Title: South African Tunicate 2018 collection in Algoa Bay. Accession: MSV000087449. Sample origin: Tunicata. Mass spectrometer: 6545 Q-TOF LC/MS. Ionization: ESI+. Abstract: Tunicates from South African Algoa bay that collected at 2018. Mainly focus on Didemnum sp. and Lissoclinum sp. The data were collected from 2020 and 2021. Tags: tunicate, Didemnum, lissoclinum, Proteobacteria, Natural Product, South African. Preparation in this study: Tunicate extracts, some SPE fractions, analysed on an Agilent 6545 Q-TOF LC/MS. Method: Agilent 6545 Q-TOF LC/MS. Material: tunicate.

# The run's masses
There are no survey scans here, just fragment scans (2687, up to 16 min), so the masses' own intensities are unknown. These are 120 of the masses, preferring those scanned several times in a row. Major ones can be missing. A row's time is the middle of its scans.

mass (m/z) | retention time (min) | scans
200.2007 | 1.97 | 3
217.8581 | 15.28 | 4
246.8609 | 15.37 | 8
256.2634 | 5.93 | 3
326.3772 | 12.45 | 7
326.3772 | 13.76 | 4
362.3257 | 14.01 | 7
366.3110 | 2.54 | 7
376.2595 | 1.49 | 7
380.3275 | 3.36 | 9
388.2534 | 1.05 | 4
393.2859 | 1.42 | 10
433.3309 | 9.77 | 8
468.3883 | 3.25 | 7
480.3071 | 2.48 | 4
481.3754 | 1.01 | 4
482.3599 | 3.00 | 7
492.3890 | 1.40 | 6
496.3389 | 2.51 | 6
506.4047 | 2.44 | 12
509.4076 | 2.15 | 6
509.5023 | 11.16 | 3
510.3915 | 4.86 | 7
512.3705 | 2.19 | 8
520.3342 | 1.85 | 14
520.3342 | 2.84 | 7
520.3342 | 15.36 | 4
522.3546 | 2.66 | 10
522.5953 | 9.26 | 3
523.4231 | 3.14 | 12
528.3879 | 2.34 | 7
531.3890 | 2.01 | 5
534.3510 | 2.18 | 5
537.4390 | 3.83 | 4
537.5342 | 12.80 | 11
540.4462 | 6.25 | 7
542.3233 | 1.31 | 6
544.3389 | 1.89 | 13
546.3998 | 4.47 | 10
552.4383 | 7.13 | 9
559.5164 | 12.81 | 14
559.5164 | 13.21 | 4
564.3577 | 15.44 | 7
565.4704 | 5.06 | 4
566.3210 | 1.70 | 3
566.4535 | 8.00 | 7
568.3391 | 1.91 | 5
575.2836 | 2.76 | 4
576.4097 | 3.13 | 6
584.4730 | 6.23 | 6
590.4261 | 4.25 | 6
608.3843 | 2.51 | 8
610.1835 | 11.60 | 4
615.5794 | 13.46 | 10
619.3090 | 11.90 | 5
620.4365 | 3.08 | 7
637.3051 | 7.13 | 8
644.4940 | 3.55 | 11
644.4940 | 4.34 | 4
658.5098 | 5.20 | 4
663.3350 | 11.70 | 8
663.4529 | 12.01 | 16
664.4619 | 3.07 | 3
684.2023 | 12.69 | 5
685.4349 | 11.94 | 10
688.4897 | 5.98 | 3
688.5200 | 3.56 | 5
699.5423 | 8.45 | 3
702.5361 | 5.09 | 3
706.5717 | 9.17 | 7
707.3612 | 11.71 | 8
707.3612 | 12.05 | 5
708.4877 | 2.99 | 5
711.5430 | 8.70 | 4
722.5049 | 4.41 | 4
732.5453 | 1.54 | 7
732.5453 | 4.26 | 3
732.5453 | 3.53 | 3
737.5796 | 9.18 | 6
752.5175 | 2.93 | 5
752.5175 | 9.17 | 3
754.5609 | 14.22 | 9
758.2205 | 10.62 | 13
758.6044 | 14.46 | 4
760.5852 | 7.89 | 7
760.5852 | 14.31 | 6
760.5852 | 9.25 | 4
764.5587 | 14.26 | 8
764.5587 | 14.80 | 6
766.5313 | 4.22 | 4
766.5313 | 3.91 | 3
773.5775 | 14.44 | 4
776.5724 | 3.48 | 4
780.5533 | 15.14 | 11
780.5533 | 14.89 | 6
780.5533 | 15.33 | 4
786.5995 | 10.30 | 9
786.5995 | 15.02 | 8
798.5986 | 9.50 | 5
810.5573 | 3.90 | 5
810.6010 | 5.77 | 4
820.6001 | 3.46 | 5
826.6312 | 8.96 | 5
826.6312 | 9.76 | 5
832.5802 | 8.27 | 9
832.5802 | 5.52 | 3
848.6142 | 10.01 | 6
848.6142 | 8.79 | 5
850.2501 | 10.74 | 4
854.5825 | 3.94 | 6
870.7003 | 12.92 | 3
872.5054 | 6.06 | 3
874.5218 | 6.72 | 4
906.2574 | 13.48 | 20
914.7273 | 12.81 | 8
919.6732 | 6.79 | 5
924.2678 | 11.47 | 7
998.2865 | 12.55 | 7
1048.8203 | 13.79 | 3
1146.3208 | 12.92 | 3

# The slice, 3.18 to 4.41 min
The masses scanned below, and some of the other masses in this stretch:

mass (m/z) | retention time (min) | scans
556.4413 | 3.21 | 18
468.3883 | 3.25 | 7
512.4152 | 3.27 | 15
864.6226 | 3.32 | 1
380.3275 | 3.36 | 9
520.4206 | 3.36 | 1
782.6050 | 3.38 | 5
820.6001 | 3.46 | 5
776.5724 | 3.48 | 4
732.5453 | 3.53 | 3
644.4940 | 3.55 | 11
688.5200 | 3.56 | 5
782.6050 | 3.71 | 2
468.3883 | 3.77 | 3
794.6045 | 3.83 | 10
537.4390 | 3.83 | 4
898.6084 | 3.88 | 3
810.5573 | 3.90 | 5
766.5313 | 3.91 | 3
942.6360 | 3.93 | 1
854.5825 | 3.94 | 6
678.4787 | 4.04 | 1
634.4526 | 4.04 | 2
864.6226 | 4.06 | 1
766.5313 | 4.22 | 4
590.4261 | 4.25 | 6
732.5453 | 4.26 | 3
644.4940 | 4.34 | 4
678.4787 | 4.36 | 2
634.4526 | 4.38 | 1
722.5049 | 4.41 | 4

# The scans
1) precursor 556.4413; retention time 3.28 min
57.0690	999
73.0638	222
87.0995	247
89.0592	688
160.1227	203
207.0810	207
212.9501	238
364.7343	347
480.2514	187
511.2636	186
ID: Likely formula C28H58O9 ([M+NH4]+, ion C28H62NO9+).

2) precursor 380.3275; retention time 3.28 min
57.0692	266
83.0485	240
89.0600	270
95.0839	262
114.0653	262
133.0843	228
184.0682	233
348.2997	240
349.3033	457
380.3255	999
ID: Precursor loses CH4O to 348.2997. By mass alone: 114.0653 C4H8N3O+, 89.0600 C4H9O2+, 57.0692 C4H9+.

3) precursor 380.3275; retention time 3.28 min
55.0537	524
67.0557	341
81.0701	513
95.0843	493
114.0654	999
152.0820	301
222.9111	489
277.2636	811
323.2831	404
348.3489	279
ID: By mass alone: 114.0654 C4H8N3O+, 81.0701 C6H9+, 55.0537 C4H7+. Candidate ion formulas, none certain: C22H42N3O2+ 0.25.

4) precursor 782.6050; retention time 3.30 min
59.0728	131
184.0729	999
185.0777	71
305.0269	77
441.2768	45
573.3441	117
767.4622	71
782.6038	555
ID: Best ion formula, uncertain: C45H85NO7P+. (p = 0.78).
Peak assignments:
- m/z 441.2768 C24H42O5P+
- m/z 782.6038 precursor

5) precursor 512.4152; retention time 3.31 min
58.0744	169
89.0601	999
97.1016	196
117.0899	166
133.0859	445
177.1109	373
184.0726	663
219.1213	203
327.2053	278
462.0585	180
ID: By mass alone: 133.0859 C6H13O3+, 97.1016 C7H13+, 89.0601 C4H9O2+.

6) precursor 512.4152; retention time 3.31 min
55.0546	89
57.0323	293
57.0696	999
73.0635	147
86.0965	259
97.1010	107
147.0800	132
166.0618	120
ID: Ion formula C26H58NO8+; adduct and structure open. A better scan would help confirm this. (p = 0.92).
Peak assignments:
- m/z 55.0546 C4H7+
- m/z 57.0696 C4H9+
- m/z 97.1010 C7H13+
- m/z 147.0800 C10H11O+
- m/z 166.0618 C9H10O3+•

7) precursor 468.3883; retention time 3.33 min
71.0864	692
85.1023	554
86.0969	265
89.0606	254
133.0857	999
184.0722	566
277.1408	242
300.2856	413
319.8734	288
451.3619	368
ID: Precursor loses NH3 to 451.3619. By mass alone: 86.0969 C5H12N+, 71.0864 C5H11+.

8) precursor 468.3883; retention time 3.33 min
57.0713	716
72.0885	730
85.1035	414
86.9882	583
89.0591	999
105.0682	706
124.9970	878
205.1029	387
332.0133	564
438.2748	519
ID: By mass alone: 89.0591 C4H9O2+.

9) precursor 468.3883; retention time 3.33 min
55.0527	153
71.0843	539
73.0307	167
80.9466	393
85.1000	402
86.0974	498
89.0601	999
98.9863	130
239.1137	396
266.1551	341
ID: Best ion formula, uncertain: C24H54NO7+. A better scan would help confirm this.

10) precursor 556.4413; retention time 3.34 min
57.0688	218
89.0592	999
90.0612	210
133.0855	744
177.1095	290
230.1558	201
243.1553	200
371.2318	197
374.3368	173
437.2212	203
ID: Likely formula C28H58O9 ([M+NH4]+, ion C28H62NO9+).

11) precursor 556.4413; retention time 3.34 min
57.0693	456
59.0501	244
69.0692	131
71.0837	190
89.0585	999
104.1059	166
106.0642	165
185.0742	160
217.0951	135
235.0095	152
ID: Likely formula C28H58O9 ([M+NH4]+, ion C28H62NO9+).

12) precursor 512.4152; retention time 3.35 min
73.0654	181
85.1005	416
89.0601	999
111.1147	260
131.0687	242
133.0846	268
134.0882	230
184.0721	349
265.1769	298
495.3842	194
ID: By mass alone: 89.0601 C4H9O2+, 85.1005 C6H13+, 73.0654 C4H9O+.

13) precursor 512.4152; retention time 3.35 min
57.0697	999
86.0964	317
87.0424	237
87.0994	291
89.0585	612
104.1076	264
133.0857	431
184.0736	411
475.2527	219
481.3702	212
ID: By mass alone: 104.1076 C5H14NO+, 86.0964 C5H12N+, 57.0697 C4H9+.

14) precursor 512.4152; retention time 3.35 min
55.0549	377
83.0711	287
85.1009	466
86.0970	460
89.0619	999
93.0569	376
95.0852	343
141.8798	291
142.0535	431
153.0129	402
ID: Ion formula C26H58NO8+; adduct and structure open. A better scan would help confirm this. Some main peaks are unassigned, so the spectrum may be mixed.

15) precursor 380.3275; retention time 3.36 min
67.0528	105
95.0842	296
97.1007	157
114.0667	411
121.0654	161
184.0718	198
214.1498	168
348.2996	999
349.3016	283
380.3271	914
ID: Precursor loses CH4O to 348.2996. By mass alone: 121.0654 C8H9O+, 97.1007 C7H13+. Candidate ion formulas, none certain: C22H42N3O2+ 0.23.

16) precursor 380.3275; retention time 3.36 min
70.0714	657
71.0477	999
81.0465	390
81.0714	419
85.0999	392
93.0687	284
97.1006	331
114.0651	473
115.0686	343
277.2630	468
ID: By mass alone: 97.1006 C7H13+.

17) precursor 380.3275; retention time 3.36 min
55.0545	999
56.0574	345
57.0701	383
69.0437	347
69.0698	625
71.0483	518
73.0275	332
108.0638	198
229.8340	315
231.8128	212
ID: By mass alone: 73.0275 C3H5O2+, 69.0698 C5H9+, 57.0701 C4H9+, 55.0545 C4H7+. Candidate ion formulas, none certain: C22H42N3O2+ 0.39.

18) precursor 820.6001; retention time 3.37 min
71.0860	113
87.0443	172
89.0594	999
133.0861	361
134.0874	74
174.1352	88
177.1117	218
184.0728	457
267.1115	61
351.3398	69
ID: By mass alone: 133.0861 C6H13O3+, 89.0594 C4H9O2+, 87.0443 C4H7O2+, 71.0860 C5H11+.

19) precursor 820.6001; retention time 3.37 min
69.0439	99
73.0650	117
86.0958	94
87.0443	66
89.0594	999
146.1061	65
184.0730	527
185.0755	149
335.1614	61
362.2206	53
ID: By mass alone: 89.0594 C4H9O2+, 87.0443 C4H7O2+, 86.0958 C5H12N+, 73.0650 C4H9O+, 69.0439 C3H5N2+.

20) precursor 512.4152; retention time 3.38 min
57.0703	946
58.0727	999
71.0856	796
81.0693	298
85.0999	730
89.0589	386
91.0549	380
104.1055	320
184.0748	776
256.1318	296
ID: By mass alone: 91.0549 C7H7+, 89.0589 C4H9O2+, 81.0693 C6H9+, 71.0856 C5H11+, 57.0703 C4H9+.

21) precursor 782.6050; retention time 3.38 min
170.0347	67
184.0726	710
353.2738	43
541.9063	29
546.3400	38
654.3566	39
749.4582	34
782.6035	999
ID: Best ion formula, uncertain: C45H85NO7P+. (p = 0.86)

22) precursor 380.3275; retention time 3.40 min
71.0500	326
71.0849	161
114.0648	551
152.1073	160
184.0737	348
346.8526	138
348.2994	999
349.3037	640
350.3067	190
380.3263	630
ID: By mass alone: 152.1073 C9H14NO+, 71.0849 C5H11+, 71.0500 C4H7O+.

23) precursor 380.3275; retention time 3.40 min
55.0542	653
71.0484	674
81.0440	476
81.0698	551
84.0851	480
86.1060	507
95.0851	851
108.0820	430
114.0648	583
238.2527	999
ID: Best ion formula, uncertain: C22H42N3O2+. (p = 0.57).
Peak assignments:
- m/z 55.0542 C4H7+
- m/z 71.0484 C4H7O+
- m/z 81.0440 C4H5N2+
- m/z 81.0698 C6H9+
- m/z 95.0851 C7H11+
- m/z 238.2527 C16H32N+

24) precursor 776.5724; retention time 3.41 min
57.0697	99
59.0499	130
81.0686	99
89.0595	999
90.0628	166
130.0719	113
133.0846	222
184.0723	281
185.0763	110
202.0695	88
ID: Tentatively CCCCCCCCCCCCOCCOCCOCCOCCOCCOCCOCCOCCOCCOCCOCCOCCOCCO or a related isomer (C38H78O14, [M+NH4]+). (p = 0.51). Likely class: Organooxygen compounds. A better scan would help confirm this.
Ranked candidates for C38H78O14 [M+NH4]+:
- 26% CCCCCCCCCCCCOCCOCCOCCOCCOCCOCCOCCOCCOCCOCCOCCOCCOCCO
- 74% something else
Peak assignments:
- m/z 57.0697 C4H9+
- m/z 59.0499 C3H7O+
- m/z 89.0595 C4H9O2+

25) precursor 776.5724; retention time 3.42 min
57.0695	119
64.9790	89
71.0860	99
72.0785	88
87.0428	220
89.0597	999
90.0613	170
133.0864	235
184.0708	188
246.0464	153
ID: Tentatively CCCCCCCCCCCCOCCOCCOCCOCCOCCOCCOCCOCCOCCOCCOCCOCCOCCO or a related isomer (C38H78O14, [M+NH4]+). (p = 0.51). Likely class: Organooxygen compounds. A better scan would help confirm this.
Ranked candidates for C38H78O14 [M+NH4]+:
- 30% CCCCCCCCCCCCOCCOCCOCCOCCOCCOCCOCCOCCOCCOCCOCCOCCOCCO
- 70% something else
Peak assignments:
- m/z 57.0695 C4H9+
- m/z 71.0860 C5H11+
- m/z 89.0597 C4H9O2+
- m/z 133.0864 C6H13O3+

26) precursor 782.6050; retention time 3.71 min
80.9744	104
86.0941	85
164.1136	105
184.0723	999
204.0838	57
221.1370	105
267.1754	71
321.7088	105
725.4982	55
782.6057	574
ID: Best ion formula, uncertain: C45H85NO7P+. (p = 0.79). Likely class: Glycerophospholipids.
Peak assignments:
- m/z 80.9744 H2O3P+
- m/z 267.1754 C19H23O+
- m/z 782.6057 precursor

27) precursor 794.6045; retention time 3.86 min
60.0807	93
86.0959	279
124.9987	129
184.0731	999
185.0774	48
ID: Level 3: PC O-38:5 | C46H84NO7P | [M+H]+.
Peak assignments:
- m/z 60.0807 C3H10N+
- m/z 86.0959 C5H12N+

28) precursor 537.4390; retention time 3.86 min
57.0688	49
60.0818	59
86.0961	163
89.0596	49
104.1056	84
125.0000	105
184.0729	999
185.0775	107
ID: Ion formula C28H62N2O5P+; adduct and structure open. (p = 0.95).
Peak assignments:
- m/z 86.0961 C5H12N+
- m/z 125.0000 C2H6O4P+

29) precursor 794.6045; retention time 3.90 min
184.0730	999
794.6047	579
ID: Lipid: PC O-38:5 (C46H84NO7P, [M+H]+).

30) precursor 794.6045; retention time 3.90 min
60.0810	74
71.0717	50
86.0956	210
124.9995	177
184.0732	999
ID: Level 3: PC O-38:5 | C46H84NO7P | [M+H]+.
Peak assignments:
- m/z 60.0810 C3H10N+
- m/z 86.0956 C5H12N+
- m/z 124.9995 C2H6O4P+

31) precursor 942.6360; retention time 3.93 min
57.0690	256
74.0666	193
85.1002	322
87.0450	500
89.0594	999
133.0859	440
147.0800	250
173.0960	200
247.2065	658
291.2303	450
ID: Best ion formula, uncertain: C47H92NO17+. (p = 0.54).
Ranked candidates for C47H88O17 [M+NH4]+:
- 15% CCCCCCCCCc1ccc(OCCOCCOCCOCCOCCOCCOCCOCCOCCOCCOCCOCCOCCOCCOCCOCCO)cc1
- 4% CCCC(C)(CC(C)C)c1ccc(OCCOCCOCCOCCOCCOCCOCCOCCOCCOCCOCCOCCOCCOCCOCCOCCO)cc1
- 81% something else
Peak assignments:
- m/z 57.0690 C4H9+
- m/z 85.1002 C6H13+
- m/z 89.0594 C4H9O2+
- m/z 133.0859 C6H13O3+
- m/z 147.0800 C10H11O+
- m/z 173.0960 C12H13O+
- m/z 247.2065 C17H27O+
- m/z 291.2303 C19H31O2+

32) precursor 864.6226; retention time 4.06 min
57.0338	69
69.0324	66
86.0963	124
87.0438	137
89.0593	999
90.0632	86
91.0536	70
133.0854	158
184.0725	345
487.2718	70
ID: By mass alone: 91.0536 C7H7+, 89.0593 C4H9O2+, 87.0438 C4H7O2+, 86.0963 C5H12N+, 57.0338 C3H5O+.

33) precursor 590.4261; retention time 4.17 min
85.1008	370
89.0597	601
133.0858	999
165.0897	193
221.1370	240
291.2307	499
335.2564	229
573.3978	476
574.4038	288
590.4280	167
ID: Likely formula C31H56O9 ([M+NH4]+, ion C31H60NO9+). (p = 0.75).
Ranked candidates for C31H56O9 [M+NH4]+:
- 19% CCCCCCC(C)(C)c1ccc(OCCOCCOCCOCCOCCOCCOCCOCCO)cc1
- 18% CCCCCCCCCc1ccc(OCCOCCOCCOCCOCCOCCOCCOCCO)cc1
- 63% something else
Peak assignments:
- m/z 85.1008 C6H13+
- m/z 291.2307 C19H31O2+
- m/z 573.3978 C31H57O9+ (NH3 lost)
- m/z 590.4280 precursor

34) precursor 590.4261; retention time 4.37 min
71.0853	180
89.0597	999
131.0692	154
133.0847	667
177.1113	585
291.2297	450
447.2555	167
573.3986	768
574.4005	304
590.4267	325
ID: Likely CCCCCCCCCc1ccc(OCCOCCOCCOCCOCCOCCOCCOCCO)cc1 (C31H56O9, [M+NH4]+). (p = 0.71). Likely class: Phenol ethers.
Ranked candidates for C31H56O9 [M+NH4]+:
- 71% CCCCCCCCCc1ccc(OCCOCCOCCOCCOCCOCCOCCOCCO)cc1
- 29% something else
Peak assignments:
- m/z 71.0853 C5H11+ (*CCCCC)
- m/z 131.0692 C6H11O3+
- m/z 573.3986 C31H57O9+ (NH3 lost)
- m/z 590.4267 precursor

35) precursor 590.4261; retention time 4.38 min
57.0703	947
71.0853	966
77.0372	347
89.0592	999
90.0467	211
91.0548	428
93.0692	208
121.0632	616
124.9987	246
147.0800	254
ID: Best ion formula, uncertain: C31H60NO9+. (p = 0.57).
Ranked candidates for C31H56O9 [M+NH4]+:
- 38% CCCCCCCCCc1ccc(OCCOCCOCCOCCOCCOCCOCCOCCO)cc1
- 62% something else
Peak assignments:
- m/z 57.0703 C4H9+
- m/z 71.0853 C5H11+
- m/z 90.0467 C7H6+•
- m/z 91.0548 C7H7+
- m/z 93.0692 C7H9+
- m/z 147.0800 C10H11O+

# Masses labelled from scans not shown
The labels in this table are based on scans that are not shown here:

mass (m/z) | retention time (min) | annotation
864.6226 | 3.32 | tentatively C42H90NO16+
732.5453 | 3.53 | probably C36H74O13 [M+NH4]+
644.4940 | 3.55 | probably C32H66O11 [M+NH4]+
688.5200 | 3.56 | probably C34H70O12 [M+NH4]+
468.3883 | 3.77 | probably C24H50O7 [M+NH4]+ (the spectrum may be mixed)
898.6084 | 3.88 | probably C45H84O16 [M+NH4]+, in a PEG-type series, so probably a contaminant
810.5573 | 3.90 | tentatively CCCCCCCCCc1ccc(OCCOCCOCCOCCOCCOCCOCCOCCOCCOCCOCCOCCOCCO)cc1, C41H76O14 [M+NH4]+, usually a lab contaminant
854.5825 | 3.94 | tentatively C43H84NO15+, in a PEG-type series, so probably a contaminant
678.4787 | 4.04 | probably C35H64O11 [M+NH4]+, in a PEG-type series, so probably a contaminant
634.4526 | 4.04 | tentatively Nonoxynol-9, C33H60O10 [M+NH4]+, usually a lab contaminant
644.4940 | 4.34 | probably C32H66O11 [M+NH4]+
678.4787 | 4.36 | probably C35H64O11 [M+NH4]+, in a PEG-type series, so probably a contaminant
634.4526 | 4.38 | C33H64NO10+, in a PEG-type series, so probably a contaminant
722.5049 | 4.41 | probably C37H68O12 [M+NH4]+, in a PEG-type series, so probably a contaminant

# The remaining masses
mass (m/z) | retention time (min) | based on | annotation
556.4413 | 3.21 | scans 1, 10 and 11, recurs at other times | probably C28H58O9 [M+NH4]+ (perhaps background, or a peak's tail)
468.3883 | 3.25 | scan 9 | tentatively C24H54NO7+
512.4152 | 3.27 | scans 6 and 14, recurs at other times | probably C26H58NO8+ (perhaps background, or a peak's tail)
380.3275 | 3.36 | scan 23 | tentatively C22H42N3O2+
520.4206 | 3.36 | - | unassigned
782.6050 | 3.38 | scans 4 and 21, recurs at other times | tentatively C45H85NO7P+ (perhaps background, or a peak's tail)
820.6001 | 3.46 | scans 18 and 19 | unassigned
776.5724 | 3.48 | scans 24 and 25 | tentatively CCCCCCCCCCCCOCCOCCOCCOCCOCCOCCOCCOCCOCCOCCOCCOCCOCCO or an isomer, C38H78O14 [M+NH4]+, usually a lab contaminant
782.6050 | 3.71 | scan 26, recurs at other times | tentatively C45H85NO7P+ (perhaps background, or a peak's tail)
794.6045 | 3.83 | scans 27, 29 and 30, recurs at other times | PC O-38:5, C46H84NO7P [M+H]+ (perhaps background, or a peak's tail)
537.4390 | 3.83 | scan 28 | C28H62N2O5P+
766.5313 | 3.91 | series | likely a PEG-type polymer or detergent, one of a series 44.026 Da apart in neutral mass
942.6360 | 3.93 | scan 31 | tentatively C47H92NO17+, in a PEG-type series, so probably a contaminant
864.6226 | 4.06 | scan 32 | unassigned
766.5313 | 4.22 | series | likely a PEG-type polymer or detergent, one of a series 44.026 Da apart in neutral mass
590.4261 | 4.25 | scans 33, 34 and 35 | likely CCCCCCCCCc1ccc(OCCOCCOCCOCCOCCOCCOCCOCCO)cc1, C31H56O9 [M+NH4]+, usually a lab contaminant
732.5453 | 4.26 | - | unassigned